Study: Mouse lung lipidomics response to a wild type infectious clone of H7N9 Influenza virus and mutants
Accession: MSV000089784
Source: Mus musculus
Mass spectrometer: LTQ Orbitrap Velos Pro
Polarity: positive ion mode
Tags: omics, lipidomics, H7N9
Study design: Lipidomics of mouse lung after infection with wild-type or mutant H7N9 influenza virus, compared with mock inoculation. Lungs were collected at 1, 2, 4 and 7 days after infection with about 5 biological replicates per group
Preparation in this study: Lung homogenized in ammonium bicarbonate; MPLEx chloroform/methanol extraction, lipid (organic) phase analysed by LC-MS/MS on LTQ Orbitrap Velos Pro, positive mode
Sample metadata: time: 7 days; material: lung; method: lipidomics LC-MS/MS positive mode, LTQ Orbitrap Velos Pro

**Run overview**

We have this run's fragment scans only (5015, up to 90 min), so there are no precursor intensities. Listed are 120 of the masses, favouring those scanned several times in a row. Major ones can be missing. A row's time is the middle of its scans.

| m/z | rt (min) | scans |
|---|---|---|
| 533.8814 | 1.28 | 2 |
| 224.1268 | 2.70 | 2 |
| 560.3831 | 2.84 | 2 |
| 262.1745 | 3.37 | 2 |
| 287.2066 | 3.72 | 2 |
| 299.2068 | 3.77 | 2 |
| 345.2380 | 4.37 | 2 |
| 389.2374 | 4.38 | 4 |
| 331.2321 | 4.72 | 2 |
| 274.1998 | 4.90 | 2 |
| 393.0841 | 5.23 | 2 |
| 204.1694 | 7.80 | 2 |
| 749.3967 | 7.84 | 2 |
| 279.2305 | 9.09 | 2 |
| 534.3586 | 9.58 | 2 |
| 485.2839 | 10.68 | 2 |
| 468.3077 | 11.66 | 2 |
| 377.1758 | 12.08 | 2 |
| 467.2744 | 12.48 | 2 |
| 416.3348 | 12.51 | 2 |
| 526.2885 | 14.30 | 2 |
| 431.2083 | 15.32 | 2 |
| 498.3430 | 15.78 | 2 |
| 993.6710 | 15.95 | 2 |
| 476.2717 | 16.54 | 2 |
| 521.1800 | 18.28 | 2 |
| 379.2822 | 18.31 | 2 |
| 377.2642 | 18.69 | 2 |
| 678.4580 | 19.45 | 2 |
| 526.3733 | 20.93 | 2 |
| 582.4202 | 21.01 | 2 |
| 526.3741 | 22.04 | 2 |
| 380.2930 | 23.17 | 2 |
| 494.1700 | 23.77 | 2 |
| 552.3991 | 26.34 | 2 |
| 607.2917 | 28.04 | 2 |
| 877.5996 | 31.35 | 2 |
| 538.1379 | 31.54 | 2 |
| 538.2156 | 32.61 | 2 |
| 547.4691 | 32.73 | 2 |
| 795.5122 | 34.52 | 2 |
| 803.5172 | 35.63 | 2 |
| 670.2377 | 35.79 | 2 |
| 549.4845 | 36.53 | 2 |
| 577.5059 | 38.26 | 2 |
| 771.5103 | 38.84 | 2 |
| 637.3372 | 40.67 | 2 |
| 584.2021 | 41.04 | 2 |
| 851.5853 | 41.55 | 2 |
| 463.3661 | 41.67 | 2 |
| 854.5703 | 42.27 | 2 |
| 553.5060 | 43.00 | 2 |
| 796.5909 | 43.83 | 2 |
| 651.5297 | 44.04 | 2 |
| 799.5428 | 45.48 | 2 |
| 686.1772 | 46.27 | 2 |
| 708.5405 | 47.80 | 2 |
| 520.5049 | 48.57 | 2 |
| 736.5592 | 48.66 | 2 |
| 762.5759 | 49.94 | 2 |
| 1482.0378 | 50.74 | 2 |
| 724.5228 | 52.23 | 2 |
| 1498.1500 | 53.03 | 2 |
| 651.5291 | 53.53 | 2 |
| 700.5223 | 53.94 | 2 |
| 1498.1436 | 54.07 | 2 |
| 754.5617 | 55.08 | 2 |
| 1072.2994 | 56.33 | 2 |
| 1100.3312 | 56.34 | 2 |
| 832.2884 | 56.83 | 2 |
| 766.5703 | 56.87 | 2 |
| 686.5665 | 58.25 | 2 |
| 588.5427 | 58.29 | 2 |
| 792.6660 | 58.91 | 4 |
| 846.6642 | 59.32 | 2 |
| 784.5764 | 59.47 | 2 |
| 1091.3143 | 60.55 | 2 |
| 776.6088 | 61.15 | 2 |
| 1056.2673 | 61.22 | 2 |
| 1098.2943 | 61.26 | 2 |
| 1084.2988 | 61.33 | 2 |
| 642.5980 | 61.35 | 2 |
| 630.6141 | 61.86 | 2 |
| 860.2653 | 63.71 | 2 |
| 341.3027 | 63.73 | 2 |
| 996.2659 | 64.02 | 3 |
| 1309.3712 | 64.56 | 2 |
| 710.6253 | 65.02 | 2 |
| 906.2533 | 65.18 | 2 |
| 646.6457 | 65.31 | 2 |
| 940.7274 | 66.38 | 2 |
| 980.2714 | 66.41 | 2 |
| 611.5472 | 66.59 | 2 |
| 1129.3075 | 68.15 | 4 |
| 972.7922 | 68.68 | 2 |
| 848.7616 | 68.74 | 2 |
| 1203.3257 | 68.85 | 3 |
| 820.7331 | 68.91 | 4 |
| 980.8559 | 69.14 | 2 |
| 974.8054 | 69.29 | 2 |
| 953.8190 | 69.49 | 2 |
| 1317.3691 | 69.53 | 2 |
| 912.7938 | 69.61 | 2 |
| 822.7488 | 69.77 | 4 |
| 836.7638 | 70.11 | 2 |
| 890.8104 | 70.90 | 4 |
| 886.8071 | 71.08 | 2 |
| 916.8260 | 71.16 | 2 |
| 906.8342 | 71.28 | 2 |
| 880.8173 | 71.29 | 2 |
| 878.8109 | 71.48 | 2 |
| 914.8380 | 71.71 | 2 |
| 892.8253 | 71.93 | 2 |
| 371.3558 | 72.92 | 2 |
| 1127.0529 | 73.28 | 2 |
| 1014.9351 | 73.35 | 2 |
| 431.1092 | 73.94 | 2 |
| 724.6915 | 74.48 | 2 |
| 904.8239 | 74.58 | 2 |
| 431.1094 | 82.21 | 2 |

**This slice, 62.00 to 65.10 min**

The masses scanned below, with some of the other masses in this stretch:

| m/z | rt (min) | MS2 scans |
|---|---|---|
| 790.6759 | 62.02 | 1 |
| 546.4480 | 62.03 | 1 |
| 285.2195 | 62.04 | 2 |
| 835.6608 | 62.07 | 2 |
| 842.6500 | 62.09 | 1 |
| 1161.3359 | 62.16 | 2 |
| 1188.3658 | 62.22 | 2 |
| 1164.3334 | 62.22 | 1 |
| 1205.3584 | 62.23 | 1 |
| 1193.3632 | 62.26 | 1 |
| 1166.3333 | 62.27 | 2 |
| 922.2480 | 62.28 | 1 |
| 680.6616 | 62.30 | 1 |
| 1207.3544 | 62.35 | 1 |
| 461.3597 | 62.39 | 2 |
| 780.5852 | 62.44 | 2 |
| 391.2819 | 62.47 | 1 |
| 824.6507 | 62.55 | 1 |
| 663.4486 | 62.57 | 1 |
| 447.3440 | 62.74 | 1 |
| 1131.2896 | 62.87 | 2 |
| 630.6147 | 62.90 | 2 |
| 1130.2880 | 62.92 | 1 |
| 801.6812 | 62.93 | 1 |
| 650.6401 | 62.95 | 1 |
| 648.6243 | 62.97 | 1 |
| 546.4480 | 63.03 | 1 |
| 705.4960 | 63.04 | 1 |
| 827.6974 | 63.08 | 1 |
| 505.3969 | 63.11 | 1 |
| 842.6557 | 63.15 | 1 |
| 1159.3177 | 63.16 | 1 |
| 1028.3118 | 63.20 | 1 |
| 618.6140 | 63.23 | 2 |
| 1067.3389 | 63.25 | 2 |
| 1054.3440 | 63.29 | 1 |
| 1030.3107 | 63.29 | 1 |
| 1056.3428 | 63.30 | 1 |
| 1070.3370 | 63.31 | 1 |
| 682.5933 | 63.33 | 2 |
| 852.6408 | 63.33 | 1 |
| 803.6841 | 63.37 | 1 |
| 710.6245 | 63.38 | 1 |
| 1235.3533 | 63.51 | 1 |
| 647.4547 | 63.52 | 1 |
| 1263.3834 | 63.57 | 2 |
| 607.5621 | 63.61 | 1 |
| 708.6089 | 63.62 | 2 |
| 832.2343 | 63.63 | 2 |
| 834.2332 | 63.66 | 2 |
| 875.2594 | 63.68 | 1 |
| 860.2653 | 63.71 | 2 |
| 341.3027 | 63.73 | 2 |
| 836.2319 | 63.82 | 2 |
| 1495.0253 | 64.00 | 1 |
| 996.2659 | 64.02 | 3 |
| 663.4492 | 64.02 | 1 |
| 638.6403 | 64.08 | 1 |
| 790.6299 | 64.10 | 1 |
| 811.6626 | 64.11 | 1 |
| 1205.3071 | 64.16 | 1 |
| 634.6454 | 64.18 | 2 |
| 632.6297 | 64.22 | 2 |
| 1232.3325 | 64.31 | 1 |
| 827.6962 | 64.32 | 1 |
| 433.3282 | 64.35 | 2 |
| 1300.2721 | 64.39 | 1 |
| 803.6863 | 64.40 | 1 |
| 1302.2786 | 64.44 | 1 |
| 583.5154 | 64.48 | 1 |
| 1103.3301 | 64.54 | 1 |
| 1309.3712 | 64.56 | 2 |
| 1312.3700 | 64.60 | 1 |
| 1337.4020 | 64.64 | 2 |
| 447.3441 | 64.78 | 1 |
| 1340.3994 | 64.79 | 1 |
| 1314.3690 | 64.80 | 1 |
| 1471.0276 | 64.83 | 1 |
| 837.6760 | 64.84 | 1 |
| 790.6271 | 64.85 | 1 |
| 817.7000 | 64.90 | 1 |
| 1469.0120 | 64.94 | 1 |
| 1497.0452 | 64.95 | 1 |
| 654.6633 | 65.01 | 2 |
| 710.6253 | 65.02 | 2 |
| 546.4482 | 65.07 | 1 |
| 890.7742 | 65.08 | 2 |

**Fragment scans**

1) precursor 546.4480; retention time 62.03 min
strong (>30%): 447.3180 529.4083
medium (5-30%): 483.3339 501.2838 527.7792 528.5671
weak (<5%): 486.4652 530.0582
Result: Best ion formula, uncertain: C34H60NO4+. Much of the strong signal is not assigned to this ion.

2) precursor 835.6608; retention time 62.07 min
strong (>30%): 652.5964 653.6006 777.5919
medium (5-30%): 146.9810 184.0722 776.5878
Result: Lipid SM 42:2;O2 (C47H93N2O6P, [M+Na]+); chains and positions are not fixed.
Peak formulas, by exact mass:
- 146.9810 C2H5NaO4P+
- 652.5964 C42H79NNaO2+
- 776.5878 C44H84NNaO6P+ (loss of C3H9N)

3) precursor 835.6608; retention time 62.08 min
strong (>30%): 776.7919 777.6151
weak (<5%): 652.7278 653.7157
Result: The ion is C47H93N2NaO6P+. This scan alone may not settle the call. Much of the strong signal is not assigned to this ion.

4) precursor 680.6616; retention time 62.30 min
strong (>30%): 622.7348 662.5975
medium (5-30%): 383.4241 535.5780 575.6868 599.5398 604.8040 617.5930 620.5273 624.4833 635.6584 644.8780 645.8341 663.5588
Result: Reads as inorganic or metal-containing ion.

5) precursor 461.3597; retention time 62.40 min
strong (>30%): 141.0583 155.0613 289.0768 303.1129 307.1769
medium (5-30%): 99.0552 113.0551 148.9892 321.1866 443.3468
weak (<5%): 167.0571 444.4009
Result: The ion is C29H49O4+. This scan alone may not settle the call. Much of the strong signal is not assigned to this ion.

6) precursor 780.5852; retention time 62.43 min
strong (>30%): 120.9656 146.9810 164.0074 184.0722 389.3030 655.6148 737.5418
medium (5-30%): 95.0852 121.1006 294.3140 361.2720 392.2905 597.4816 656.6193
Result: The ion is C45H83NO7P+.
Peak formulas, by exact mass:
- 95.0852 C7H11+
- 121.1006 C9H13+
- 184.0722 C5H15NO4P+
- 294.3140 C20H40N+
- 361.2720 C23H37O3+
- 389.3030 C25H41O3+
- 392.2905 C20H43NO4P+
- 597.4816 C32H70O7P+
- 737.5418 C43H78O7P+ (loss of C2H5N)

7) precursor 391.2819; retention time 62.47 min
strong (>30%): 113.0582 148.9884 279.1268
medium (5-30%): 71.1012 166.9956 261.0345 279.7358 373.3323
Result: Best ion formula, uncertain: C24H39O4+. This scan alone may not settle the call. Much of the strong signal is not assigned to this ion.

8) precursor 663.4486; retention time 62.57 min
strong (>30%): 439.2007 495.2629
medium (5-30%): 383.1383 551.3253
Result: C42H63O4P, seen as [M+H]+. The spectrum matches Tris(2,4-di-tert-butylphenyl)phosphate, CC(C)(C)c1ccc(OP(=O)(Oc2ccc(C(C)(C)C)cc2C(C)(C)C)Oc2ccc(C(C)(C)C)cc2C(C)(C)C)c(C(C)(C)C)c1 (MSI level 2).
Peak formulas, by exact mass:
- 383.1383 C22H24O4P+
- 439.2007 C26H32O4P+
- 495.2629 C30H40O4P+
- 551.3253 C34H48O4P+

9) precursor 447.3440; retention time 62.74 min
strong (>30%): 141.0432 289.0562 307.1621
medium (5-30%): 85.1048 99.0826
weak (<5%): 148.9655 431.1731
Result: Best ion formula, uncertain: C28H47O4+. This scan alone may not settle the call. Much of the strong signal is not assigned to this ion.

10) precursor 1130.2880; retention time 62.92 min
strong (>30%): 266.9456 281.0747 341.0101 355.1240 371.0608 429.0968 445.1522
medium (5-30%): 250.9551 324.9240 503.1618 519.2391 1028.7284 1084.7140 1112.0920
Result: Reads as siloxane background ion. This scan alone may not settle the call.

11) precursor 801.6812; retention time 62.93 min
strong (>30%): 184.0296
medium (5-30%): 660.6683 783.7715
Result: A weak lead: PE-Cer 44:1;O2, C46H93N2O6P, [M+H]+. This scan alone may not settle the call.

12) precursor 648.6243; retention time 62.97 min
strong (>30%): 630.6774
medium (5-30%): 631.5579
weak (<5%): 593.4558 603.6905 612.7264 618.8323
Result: The ion is C42H82NO3+. This scan alone may not settle the call.

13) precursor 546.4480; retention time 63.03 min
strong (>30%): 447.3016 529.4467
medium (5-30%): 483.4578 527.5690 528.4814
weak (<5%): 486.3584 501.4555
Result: Best ion formula, uncertain: C34H60NO4+. This scan alone may not settle the call.

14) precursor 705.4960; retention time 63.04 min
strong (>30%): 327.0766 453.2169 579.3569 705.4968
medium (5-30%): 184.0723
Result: Ranked ion formulas (unconfirmed): C45H70O4P+, score 0.15.

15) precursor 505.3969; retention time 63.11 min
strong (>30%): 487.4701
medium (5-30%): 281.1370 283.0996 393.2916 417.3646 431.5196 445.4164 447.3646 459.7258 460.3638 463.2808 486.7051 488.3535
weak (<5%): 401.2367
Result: Reads as siloxane background ion. This scan alone may not settle the call.

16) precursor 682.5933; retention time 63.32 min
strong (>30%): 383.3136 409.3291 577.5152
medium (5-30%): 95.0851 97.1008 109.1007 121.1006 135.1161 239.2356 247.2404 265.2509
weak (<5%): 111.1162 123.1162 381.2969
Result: C41H80NO6+; most likely C41H76O6 as [M+NH4]+. No structure assigned. Class: Glycerolipids.
Peak formulas, by exact mass:
- 95.0851 C7H11+
- 97.1008 C7H13+
- 109.1007 C8H13+
- 121.1006 C9H13+
- 123.1162 C9H15+
- 135.1161 C10H15+
- 239.2356 C16H31O+
- 247.2404 C18H31+
- 265.2509 C18H33O+
- 383.3136 C23H43O4+
- 409.3291 C25H45O4+
- 577.5152 C37H69O4+

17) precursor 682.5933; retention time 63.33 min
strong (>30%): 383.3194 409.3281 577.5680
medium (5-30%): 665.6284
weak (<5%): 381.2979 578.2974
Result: The ion is C41H80NO6+.

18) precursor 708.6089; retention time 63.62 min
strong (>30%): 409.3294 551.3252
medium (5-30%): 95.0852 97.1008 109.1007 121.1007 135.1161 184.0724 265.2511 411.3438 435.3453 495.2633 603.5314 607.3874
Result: C43H82NO6+; most likely C43H78O6 as [M+NH4]+. No structure assigned.
Peak formulas, by exact mass:
- 95.0852 C7H11+
- 97.1008 C7H13+
- 109.1007 C8H13+
- 121.1007 C9H13+
- 135.1161 C10H15+
- 265.2511 C18H33O+
- 409.3294 C25H45O4+
- 411.3438 C25H47O4+
- 435.3453 C27H47O4+
- 603.5314 C39H71O4+

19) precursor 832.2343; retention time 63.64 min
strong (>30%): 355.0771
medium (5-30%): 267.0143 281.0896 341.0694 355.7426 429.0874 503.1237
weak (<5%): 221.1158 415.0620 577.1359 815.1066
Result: Reads as siloxane background ion. This scan alone may not settle the call.

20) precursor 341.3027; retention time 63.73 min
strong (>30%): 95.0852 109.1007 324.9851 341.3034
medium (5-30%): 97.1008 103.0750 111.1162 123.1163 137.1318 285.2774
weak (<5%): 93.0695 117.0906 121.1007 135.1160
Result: Probably MG 18:0, C21H42O4, as [M+H-H2O]+.
Peak formulas, by exact mass:
- 93.0695 C7H9+
- 95.0852 C7H11+
- 97.1008 C7H13+
- 103.0750 C5H11O2+
- 109.1007 C8H13+
- 111.1162 C8H15+
- 117.0906 C6H13O2+
- 121.1007 C9H13+
- 123.1163 C9H15+
- 135.1160 C10H15+
- 137.1318 C10H17+
- 285.2774 C18H37O2+ (loss of C3H4O)
- 341.3034 C21H41O3+ precursor

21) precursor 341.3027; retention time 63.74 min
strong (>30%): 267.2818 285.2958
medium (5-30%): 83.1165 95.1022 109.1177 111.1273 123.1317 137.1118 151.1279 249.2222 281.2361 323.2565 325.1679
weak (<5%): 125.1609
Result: The ion is C21H41O3+. This scan alone may not settle the call. Much of the strong signal is not assigned to this ion.

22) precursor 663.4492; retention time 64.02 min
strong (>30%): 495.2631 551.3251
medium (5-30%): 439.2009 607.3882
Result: Level 2: Tris(2,4-di-tert-butylphenyl)phosphate | C42H63O4P | [M+H]+ | c1(OP(=O)(Oc2ccc(C(C)(C)C)cc2C(C)(C)C)Oc2ccc(C(C)(C)C)cc2C(C)(C)C)ccc(C(C)(C)C)cc1C(C)(C)C.
Peak formulas, by exact mass:
- 439.2009 C26H32O4P+
- 495.2631 C30H40O4P+
- 551.3251 C34H48O4P+
- 607.3882 C38H56O4P+ (loss of C4H8)

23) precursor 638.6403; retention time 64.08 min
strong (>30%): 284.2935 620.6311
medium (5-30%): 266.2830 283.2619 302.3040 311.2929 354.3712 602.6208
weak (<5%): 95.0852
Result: Probably Cer 41:0;O2, C41H83NO3, as [M+H]+.
Peak formulas, by exact mass:
- 266.2830 C18H36N+
- 283.2619 C18H35O2+
- 284.2935 C18H38NO+
- 302.3040 C18H40NO2+
- 311.2929 C20H39O2+
- 354.3712 C23H48NO+
- 602.6208 C41H80NO+ (loss of 2 H2O)
- 620.6311 C41H82NO2+ (loss of H2O)

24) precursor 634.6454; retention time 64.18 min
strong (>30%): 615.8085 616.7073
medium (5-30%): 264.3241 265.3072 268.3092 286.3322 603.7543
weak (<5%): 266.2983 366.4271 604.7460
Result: The ion is C42H84NO2+. This scan alone may not settle the call. Much of the strong signal is not assigned to this ion.

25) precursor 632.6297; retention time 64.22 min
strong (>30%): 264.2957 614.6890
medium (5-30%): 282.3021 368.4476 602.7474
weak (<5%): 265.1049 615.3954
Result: The ion is C42H82NO2+. This scan alone may not settle the call. Much of the strong signal is not assigned to this ion.

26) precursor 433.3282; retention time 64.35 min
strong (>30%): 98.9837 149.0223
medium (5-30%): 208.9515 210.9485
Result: Best ion formula, uncertain: C27H45O4+. Much of the strong signal is not assigned to this ion.

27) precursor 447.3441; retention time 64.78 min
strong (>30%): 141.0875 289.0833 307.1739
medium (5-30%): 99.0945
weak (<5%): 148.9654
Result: Best ion formula, uncertain: C28H47O4+. Much of the strong signal is not assigned to this ion.

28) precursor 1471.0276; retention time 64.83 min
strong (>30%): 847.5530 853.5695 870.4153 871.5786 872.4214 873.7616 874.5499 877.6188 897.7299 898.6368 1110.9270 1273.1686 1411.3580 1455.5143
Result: Best ion formula, uncertain: C81H150NO17P2+. Much of the strong signal is not assigned to this ion.

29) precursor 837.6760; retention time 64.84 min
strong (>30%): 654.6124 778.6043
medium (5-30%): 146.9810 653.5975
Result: Probably SM 42:1;O2, C47H95N2O6P, as [M+Na]+.
Peak formulas, by exact mass:
- 146.9810 C2H5NaO4P+
- 778.6043 C44H86NNaO6P+ (loss of C3H9N)

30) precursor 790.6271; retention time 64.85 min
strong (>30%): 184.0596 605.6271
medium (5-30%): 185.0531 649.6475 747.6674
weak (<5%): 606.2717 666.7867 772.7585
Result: Best ion formula, uncertain: C44H89NO8P+.
Peak formulas, by exact mass:
- 184.0596 C8H10NO4+
- 649.6475 C43H85O3+

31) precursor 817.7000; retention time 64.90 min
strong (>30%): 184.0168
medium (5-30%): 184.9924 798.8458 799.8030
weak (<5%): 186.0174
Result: Best ion formula, uncertain: C47H96N2O6P+. The selected precursor is its M+2 isotope peak.

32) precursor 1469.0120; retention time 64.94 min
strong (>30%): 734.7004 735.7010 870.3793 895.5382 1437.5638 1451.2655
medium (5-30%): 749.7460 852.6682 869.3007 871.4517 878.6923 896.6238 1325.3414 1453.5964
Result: Best ion formula, uncertain: C81H148NO17P2+. Much of the strong signal is not assigned to this ion.

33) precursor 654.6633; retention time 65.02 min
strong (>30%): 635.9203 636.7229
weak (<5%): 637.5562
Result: Reads as inorganic or metal-containing ion.

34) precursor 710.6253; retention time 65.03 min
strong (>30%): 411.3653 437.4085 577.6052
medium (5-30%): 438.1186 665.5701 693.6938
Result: The ion is C43H84NO6+. This scan alone may not settle the call.

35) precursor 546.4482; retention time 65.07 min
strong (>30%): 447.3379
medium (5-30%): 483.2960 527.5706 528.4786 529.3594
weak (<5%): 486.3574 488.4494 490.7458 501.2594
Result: Best ion formula, uncertain: C34H60NO4+.

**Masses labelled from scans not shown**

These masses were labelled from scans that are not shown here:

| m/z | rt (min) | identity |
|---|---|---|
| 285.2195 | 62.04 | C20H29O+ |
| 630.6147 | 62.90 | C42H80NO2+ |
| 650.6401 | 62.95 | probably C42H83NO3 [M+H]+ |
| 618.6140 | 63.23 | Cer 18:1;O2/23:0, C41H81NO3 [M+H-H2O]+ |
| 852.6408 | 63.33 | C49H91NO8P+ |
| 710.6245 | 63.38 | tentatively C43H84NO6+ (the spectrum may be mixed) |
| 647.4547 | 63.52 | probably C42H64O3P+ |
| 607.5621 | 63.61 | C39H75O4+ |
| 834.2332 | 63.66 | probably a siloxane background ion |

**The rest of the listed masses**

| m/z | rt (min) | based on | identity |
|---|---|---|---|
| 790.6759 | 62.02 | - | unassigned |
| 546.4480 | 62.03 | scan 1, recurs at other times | tentatively C34H60NO4+ (the spectrum may be mixed) (perhaps background, or a peak's tail) |
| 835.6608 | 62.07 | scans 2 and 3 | SM 42:2;O2, C47H93N2O6P [M+Na]+ |
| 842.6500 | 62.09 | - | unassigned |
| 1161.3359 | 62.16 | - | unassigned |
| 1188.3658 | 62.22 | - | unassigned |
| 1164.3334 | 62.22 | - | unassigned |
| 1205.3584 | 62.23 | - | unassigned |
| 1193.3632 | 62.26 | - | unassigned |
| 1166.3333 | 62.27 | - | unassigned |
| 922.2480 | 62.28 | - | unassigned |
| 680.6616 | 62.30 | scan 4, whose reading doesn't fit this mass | unassigned |
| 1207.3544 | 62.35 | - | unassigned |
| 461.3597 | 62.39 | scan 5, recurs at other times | probably C29H49O4+ (the spectrum may be mixed) (perhaps background, or a peak's tail) |
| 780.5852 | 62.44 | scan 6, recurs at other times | C45H83NO7P+ (perhaps background, or a peak's tail) |
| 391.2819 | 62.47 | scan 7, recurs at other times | tentatively C24H39O4+ (the spectrum may be mixed) (perhaps background, or a peak's tail) |
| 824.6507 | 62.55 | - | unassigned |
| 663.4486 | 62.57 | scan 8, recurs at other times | putatively Tris(2,4-di-tert-butylphenyl)phosphate, C42H63O4P [M+H]+, usually a lab contaminant (perhaps background, or a peak's tail) |
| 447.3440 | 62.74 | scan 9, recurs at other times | tentatively C28H47O4+ (the spectrum may be mixed) (perhaps background, or a peak's tail) |
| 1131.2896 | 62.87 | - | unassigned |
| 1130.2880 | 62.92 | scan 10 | probably a siloxane background ion |
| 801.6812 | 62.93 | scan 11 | tentatively PE-Cer 44:1;O2, C46H93N2O6P [M+H]+ |
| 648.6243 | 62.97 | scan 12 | probably C42H82NO3+ |
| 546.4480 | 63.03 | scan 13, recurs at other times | tentatively C34H60NO4+ (perhaps background, or a peak's tail) |
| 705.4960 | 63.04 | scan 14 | unassigned |
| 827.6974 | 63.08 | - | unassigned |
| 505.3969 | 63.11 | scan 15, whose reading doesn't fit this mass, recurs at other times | unassigned (perhaps background, or a peak's tail) |
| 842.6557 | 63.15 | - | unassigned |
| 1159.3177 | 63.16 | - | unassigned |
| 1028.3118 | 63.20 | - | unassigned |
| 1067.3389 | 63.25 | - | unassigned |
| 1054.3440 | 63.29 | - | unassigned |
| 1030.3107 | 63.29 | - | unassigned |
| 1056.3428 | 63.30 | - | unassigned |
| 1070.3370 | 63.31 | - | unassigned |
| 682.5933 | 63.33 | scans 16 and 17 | probably C41H76O6 [M+NH4]+ |
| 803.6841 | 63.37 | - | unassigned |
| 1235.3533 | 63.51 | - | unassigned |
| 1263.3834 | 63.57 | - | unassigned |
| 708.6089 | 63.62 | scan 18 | probably C43H78O6 [M+NH4]+ |
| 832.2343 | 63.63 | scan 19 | probably a siloxane background ion |
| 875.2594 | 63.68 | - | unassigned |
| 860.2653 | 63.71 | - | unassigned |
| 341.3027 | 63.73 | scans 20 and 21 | likely MG 18:0, C21H42O4 [M+H-H2O]+ |
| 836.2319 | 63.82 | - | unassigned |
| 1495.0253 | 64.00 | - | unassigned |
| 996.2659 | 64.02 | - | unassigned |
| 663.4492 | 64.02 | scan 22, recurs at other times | putatively Tris(2,4-di-tert-butylphenyl)phosphate, C42H63O4P [M+H]+, usually a lab contaminant (perhaps background, or a peak's tail) |
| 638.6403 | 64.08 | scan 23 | likely Cer 41:0;O2, C41H83NO3 [M+H]+ |
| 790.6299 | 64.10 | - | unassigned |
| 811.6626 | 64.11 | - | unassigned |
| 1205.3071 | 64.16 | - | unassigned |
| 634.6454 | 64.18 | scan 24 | probably C42H84NO2+ (the spectrum may be mixed) |
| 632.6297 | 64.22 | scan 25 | probably C42H82NO2+ (the spectrum may be mixed) |
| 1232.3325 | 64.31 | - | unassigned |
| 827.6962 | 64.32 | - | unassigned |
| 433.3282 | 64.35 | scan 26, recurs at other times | tentatively C27H45O4+ (the spectrum may be mixed) (perhaps background, or a peak's tail) |
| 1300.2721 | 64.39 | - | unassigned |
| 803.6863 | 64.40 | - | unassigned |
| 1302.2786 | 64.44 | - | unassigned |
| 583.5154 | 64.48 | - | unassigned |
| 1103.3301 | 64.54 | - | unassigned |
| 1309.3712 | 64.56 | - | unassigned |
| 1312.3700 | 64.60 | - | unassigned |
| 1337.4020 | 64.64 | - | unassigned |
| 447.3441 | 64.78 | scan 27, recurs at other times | tentatively C28H47O4+ (the spectrum may be mixed) (perhaps background, or a peak's tail) |
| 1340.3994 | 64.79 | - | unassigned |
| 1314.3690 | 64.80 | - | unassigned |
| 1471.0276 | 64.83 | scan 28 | tentatively C81H150NO17P2+ (the spectrum may be mixed) |
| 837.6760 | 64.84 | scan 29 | likely SM 42:1;O2, C47H95N2O6P [M+Na]+ |
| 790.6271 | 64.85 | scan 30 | tentatively C44H89NO8P+ |
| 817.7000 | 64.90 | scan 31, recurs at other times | perhaps an isotope peak of C47H96N2O6P+ (perhaps background, or a peak's tail) |
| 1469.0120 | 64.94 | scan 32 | tentatively C81H148NO17P2+ (the spectrum may be mixed) |
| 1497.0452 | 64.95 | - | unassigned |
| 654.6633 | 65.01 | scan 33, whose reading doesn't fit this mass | unassigned |
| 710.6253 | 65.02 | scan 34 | probably C43H84NO6+ |
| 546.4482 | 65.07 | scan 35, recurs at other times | tentatively C34H60NO4+ (perhaps background, or a peak's tail) |
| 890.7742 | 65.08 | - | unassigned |